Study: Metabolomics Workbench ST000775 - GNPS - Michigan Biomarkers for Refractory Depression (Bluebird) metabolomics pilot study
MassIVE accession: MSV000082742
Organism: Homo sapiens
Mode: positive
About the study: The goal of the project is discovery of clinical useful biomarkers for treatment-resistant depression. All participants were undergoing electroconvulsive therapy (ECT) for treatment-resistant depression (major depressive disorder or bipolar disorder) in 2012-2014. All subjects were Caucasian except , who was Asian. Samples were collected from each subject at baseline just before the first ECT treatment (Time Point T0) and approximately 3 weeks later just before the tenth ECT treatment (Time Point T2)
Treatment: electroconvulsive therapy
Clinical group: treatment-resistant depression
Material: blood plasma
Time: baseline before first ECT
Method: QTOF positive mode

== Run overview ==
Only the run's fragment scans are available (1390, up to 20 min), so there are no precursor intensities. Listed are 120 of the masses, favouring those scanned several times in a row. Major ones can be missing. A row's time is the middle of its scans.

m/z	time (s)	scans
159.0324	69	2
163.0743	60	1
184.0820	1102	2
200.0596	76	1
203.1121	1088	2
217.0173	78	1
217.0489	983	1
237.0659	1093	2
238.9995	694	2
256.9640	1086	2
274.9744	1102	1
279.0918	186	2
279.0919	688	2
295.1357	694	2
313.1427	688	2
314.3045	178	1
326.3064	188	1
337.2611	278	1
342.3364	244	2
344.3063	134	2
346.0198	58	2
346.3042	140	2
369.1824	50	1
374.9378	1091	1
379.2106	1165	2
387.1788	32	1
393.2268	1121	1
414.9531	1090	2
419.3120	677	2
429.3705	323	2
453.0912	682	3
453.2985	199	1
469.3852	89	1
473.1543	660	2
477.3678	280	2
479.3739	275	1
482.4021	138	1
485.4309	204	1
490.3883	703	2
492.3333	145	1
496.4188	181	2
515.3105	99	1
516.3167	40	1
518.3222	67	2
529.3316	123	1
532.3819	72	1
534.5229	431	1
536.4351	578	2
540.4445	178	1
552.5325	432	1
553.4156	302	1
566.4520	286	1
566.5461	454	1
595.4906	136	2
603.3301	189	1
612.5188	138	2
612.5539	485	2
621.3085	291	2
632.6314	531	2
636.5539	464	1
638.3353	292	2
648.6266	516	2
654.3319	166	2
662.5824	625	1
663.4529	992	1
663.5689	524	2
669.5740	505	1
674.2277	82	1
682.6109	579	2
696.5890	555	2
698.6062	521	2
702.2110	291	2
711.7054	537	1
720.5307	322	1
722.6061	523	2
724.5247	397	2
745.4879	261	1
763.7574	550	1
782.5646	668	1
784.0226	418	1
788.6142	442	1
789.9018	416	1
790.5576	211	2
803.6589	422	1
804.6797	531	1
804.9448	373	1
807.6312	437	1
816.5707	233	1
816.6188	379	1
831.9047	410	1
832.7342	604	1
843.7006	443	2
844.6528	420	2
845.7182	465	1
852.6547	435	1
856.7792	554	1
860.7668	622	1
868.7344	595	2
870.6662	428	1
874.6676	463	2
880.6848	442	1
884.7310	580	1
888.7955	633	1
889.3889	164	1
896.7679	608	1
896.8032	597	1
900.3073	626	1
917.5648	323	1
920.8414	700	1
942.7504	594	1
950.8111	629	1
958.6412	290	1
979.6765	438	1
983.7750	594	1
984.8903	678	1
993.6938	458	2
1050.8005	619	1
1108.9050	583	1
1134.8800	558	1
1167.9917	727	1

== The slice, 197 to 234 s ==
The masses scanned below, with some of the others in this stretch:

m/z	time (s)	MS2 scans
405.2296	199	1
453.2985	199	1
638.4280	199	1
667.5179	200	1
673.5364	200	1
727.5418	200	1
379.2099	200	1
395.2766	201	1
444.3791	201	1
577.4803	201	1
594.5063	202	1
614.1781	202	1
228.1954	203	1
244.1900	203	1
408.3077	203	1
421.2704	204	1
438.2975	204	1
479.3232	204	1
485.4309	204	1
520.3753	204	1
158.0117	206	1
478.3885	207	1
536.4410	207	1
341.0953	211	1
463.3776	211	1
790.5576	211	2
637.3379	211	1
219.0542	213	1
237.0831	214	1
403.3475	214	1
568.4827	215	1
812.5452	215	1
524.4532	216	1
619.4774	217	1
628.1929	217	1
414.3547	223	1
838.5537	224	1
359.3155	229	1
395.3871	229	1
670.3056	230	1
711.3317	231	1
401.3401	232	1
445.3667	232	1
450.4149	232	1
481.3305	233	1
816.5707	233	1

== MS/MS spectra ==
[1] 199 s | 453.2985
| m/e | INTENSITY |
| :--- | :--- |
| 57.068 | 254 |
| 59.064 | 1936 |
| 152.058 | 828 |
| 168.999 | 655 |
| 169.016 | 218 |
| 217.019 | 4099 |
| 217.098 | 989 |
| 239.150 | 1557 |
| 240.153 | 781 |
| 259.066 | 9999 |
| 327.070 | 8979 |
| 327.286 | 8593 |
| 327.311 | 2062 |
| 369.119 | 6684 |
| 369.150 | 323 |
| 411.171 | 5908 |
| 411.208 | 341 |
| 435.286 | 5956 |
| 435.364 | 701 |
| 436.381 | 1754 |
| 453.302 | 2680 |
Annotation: Best ion formula, uncertain: C22H46O7P+. A better scan would help confirm this.

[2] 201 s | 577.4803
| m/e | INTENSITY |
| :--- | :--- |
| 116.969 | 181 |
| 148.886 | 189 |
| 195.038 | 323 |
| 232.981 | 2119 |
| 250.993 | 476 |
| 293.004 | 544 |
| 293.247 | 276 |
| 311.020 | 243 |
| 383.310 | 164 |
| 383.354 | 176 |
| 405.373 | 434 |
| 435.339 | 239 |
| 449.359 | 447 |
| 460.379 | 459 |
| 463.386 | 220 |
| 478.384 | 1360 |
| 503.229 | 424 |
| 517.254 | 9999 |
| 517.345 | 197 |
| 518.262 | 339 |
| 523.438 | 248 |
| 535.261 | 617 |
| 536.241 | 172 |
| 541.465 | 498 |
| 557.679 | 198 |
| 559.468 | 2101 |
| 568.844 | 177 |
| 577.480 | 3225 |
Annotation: Best ion formula, uncertain: C36H65O5+. A better scan would help confirm this. Some main peaks are unassigned, so the spectrum may be mixed.

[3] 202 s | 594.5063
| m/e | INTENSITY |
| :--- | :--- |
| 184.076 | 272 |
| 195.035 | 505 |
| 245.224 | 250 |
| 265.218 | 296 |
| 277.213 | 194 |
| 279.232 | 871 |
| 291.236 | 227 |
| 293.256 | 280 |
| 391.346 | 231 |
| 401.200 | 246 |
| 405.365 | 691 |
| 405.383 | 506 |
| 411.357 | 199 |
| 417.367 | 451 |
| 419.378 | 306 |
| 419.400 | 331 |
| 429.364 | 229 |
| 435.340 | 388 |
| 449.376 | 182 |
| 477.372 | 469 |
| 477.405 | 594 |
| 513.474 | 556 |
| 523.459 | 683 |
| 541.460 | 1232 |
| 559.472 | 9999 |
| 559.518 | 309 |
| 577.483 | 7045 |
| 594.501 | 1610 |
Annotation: Likely formula C36H64O5 ([M+NH4]+, ion C36H68NO5+). Confidence 0.84.
Assigned peaks:
279.232 = C18H31O2+
541.460 = C36H61O3+
559.472 = C36H63O4+
577.483 = C36H65O5+

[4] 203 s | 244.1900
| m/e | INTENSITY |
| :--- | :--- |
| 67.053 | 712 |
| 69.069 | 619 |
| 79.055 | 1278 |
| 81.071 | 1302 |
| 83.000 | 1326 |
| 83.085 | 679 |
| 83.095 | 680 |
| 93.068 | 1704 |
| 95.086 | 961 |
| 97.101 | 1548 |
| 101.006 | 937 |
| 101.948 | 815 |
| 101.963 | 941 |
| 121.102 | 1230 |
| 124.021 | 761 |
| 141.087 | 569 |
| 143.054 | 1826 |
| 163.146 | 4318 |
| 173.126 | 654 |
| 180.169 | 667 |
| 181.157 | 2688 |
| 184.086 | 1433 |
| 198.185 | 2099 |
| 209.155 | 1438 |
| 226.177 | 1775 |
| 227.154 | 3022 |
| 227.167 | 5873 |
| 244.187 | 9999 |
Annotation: Neutral losses: H2O + NH3 to 209.155, CH2O2 to 198.185. By mass alone: 97.101 C7H13+, 95.086 C7H11+, 83.085 C6H11+, 69.069 C5H9+.

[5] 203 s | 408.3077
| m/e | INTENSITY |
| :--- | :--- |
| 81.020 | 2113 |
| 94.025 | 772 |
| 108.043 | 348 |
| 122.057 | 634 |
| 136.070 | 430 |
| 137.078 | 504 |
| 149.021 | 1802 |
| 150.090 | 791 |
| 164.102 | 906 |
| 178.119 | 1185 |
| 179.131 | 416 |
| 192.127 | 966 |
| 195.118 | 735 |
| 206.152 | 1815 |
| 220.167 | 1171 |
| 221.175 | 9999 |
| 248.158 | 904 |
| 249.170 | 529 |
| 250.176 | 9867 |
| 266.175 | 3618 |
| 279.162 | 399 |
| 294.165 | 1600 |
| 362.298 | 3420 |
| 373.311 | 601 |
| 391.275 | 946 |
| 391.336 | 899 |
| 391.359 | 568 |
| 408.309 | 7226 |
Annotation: Best ion formula, uncertain: C22H43NNaO4+. This ion alone may not settle the call. Confidence 0.73.
Assigned peaks:
122.057 = C5H9NNaO+
150.090 = C7H13NNaO+
206.152 = C11H21NNaO+
220.167 = C12H23NNaO+
221.175 = C11H25O4+
250.176 = C13H25NNaO2+
266.175 = C13H25NNaO3+
408.309 = C22H43NNaO4+ (precursor)

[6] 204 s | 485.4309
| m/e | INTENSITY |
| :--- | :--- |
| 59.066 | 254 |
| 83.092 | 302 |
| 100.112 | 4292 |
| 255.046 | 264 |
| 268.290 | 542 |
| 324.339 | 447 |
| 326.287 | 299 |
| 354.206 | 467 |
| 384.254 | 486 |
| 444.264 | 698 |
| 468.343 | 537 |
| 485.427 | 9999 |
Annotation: Tentative formulas, best first: C28H57N2O4+ 0.14. By mass alone: 100.112 C6H14N+.

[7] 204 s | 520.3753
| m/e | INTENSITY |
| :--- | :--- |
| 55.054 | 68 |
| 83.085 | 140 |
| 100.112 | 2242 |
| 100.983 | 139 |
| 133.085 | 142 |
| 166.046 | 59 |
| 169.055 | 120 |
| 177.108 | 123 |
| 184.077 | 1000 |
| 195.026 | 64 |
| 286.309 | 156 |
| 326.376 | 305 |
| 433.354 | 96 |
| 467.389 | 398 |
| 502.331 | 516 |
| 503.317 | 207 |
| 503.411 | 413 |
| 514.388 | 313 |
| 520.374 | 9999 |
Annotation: By mass alone: 100.112 C6H14N+, 83.085 C6H11+.

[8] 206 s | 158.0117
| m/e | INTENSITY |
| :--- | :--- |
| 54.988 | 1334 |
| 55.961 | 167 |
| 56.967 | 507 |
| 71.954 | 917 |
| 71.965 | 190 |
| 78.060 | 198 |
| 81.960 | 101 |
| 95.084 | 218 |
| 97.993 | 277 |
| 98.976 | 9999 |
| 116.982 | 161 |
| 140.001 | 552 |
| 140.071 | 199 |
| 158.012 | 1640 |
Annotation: Likely inorganic or metal-containing ion. Confidence 0.80.

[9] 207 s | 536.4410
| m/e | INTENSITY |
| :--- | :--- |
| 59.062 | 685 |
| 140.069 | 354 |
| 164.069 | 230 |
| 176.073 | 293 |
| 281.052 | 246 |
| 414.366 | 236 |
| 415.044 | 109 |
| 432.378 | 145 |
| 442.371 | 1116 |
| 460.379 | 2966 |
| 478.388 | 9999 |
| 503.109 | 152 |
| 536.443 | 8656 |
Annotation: Tentative formulas, best first: C31H58N3O4+ 0.14.

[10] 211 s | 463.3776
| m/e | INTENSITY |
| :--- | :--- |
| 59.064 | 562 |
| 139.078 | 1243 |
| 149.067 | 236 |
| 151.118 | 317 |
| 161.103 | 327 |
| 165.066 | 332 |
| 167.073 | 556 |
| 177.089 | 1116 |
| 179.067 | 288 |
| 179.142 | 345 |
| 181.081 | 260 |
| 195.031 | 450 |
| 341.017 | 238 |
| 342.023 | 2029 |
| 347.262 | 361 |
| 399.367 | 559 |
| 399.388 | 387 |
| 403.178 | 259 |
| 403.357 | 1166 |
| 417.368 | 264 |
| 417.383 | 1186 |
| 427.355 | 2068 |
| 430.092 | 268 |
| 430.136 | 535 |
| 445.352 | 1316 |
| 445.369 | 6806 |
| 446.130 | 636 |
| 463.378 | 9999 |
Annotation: Likely formula C29H50O4 ([M+H]+, ion C29H51O4+). A better scan would help confirm this. Confidence 0.82.
Assigned peaks:
403.357 = C27H47O2+
427.355 = C29H47O2+
445.369 = C29H49O3+
463.378 = C29H51O4+ (precursor)
Ranked candidates for C29H50O4 [M+H]+:
CC1=C(C)C(=O)C2(CCC(C)(O)CCCC(C)CCCC(C)CCCC(C)C)OC2(C)C1=O (0.11)
Alpha-Tocospiro A, CC(=O)C1(O)C(C)=C(C)C(=O)C12CCC(C)(CCCC(C)CCCC(C)CCCC(C)C)O2 (0.10)
CC1=C(CCC(C)(O)CCCC(C)CCCC(C)CCCC(C)C)C(=O)C2(C)OC2(C)C1=O (0.10)
CC(=O)C12OC(C)(CCCC(C)CCCC(C)CCCC(C)C)CCC1(O)C(=O)C(C)=C2C (0.05)
CC1=C2CCC(C)(CCCC(C)CCCC(C)CCCC(C)C)OC23OC3(C)C(C)(O)C1=O (0.03)
none of these (0.61)

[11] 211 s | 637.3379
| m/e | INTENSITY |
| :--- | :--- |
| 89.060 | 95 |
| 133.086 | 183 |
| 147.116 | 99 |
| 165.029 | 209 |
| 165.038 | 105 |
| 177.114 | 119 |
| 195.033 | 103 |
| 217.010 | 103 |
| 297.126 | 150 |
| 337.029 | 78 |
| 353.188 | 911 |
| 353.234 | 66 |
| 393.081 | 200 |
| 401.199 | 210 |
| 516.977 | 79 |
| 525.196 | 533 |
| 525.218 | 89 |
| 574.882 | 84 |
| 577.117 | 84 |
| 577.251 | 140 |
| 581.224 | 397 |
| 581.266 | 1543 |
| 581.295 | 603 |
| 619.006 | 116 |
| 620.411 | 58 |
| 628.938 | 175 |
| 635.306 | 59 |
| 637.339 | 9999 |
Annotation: By mass alone: 147.116 C11H15+, 89.060 C4H9O2+.

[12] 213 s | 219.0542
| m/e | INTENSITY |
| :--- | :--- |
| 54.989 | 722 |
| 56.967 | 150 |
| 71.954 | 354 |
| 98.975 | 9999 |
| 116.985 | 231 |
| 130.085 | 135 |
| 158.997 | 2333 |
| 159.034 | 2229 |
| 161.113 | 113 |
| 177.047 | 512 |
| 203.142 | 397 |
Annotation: Likely metal adduct ion. Confidence 0.60.

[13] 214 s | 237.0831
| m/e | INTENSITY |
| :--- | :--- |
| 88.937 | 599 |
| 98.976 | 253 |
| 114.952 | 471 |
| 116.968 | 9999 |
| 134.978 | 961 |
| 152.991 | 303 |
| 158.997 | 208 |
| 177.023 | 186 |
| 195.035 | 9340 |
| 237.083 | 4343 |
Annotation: Likely inorganic or metal-containing ion. Confidence 0.93.

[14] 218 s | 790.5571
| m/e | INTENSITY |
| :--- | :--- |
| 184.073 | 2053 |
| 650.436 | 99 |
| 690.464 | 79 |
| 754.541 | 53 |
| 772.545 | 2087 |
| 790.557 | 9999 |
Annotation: Best ion formula, uncertain: C42H81NO10P+.

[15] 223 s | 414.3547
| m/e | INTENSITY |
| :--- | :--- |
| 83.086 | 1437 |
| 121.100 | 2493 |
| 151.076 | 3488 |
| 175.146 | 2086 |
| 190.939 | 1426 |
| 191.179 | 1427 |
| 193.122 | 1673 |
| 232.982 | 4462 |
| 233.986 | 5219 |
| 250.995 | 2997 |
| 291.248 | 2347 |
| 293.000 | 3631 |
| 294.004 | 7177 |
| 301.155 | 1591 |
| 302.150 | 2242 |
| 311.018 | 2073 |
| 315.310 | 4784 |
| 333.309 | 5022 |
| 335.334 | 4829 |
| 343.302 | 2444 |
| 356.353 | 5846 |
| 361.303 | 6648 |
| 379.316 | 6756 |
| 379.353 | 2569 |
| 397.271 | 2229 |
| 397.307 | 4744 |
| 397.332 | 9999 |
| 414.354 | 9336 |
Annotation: Best ion formula, uncertain: C24H48NO4+. A better scan would help confirm this.

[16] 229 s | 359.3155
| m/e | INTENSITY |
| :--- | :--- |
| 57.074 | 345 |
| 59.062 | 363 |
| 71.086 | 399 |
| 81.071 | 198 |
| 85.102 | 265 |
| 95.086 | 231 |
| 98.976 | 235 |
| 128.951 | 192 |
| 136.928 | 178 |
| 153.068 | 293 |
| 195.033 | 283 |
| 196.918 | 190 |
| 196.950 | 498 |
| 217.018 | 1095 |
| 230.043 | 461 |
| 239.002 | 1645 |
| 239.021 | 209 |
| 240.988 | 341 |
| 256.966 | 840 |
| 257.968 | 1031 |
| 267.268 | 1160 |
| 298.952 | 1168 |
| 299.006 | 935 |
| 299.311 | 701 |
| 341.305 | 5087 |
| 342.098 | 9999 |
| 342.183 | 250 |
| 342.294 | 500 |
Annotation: Best ion formula, uncertain: C21H43O4+.

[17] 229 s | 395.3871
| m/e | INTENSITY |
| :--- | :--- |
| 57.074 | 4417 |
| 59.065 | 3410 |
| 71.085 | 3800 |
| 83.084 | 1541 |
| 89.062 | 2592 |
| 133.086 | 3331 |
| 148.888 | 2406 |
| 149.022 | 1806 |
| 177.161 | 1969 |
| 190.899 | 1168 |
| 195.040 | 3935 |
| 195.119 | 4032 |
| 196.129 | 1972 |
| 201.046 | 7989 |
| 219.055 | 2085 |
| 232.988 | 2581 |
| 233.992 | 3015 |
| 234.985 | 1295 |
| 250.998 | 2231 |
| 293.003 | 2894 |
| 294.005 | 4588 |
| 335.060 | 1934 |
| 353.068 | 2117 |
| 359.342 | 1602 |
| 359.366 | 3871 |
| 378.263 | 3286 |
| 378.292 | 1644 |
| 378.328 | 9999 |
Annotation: By mass alone: 71.085 C5H11+.

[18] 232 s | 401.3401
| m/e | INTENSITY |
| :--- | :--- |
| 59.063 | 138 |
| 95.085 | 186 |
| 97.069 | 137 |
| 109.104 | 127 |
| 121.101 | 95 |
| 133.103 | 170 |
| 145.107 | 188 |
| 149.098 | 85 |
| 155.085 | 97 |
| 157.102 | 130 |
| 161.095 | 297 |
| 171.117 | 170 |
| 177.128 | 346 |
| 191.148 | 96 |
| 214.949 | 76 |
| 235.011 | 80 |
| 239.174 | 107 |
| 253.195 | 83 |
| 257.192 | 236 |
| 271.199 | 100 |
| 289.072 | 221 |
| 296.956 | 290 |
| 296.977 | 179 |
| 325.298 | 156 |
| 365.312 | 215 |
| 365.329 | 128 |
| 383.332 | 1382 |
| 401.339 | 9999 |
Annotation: Likely formula C27H44O2 ([M+H]+, ion C27H45O2+). Confidence 0.73. Class: Steroids and steroid derivatives.
Assigned peaks:
95.085 = C7H11+
121.101 = C9H13+
155.085 = C12H11+
157.102 = C12H13+
171.117 = C13H15+
177.128 = C12H17O+
257.192 = C18H25O+
383.332 = C27H43O+
401.339 = C27H45O2+ (precursor)
Ranked candidates for C27H44O2 [M+H]+:
alfacalcidol, C=C1C(=CC=C2CCCC3(C)C2CCC3C(C)CCCC(C)C)CC(O)CC1O (0.27)
7alpha-Hydroxy-4-cholesten-3-one, CC(C)CCCC(C)C1CCC2C3C(O)C=C4CC(=O)CCC4(C)C3CCC12C (0.07)
CC(C)CCCC(C)C1CCC2(O)C3=CC(=O)C4CCCCC4(C)C3CCC12C (0.06)
none of these (0.60)

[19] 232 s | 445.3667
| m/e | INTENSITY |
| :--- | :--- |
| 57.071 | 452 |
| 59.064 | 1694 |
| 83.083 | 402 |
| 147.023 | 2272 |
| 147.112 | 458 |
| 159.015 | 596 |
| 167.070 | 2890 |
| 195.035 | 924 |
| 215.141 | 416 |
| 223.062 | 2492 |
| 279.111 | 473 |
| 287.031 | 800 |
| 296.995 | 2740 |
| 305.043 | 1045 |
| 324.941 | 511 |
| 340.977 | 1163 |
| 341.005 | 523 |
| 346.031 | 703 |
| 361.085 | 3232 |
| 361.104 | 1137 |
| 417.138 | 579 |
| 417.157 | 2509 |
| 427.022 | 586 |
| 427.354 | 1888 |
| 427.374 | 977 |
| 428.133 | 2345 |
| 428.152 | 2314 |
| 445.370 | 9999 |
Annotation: Best ion formula, uncertain: C29H49O3+.

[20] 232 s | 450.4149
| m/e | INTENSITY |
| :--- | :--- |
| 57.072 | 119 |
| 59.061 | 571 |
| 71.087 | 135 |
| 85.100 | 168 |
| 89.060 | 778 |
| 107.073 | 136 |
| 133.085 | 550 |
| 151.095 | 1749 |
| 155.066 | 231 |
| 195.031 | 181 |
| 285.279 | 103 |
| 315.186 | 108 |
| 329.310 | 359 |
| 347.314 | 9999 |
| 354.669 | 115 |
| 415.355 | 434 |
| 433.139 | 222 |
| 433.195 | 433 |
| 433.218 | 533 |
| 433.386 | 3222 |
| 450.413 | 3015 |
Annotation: Likely formula C25H52O5 ([M+NH4]+, ion C25H56NO5+). A better scan would help confirm this. Confidence 0.71.
Assigned peaks:
347.314 = C20H43O4+
450.413 = C25H56NO5+ (precursor)

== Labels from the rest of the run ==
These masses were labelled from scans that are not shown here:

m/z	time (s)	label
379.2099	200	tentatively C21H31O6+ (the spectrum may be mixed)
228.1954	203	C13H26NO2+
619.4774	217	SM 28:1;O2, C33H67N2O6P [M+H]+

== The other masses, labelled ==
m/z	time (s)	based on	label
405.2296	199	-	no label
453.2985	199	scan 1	tentatively C22H46O7P+
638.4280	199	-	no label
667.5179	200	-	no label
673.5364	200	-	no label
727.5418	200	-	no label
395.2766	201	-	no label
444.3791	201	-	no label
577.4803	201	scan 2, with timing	probably [M+H]+ of the molecule that gives 594.5063 (C36H64O5)
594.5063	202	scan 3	probably C36H64O5 [M+NH4]+
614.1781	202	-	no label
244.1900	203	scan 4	no label
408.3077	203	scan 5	tentatively C22H43NNaO4+
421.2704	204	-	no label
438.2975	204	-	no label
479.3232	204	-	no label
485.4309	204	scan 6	no label
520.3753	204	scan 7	no label
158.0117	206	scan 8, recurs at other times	probably an inorganic or metal-containing ion (perhaps background, or a peak's tail)
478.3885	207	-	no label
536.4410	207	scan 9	no label
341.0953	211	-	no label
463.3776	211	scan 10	probably C29H50O4 [M+H]+
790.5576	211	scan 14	tentatively C42H81NO10P+
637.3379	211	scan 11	no label
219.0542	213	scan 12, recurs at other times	probably a metal adduct ion (perhaps background, or a peak's tail)
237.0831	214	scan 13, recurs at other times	probably an inorganic or metal-containing ion (perhaps background, or a peak's tail)
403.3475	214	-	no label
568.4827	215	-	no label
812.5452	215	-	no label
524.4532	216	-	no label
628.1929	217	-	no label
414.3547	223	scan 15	tentatively C24H48NO4+
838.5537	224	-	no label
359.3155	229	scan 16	tentatively C21H43O4+
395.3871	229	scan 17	no label
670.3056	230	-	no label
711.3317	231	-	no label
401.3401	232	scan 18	probably C27H44O2 [M+H]+
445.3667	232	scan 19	tentatively C29H49O3+
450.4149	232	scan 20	probably C25H52O5 [M+NH4]+
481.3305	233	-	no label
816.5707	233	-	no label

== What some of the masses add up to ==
- At 202 s, 2 masses probably come from one molecule, C36H64O5: 594.5063 [M+NH4]+ and 577.4803 [M+H]+.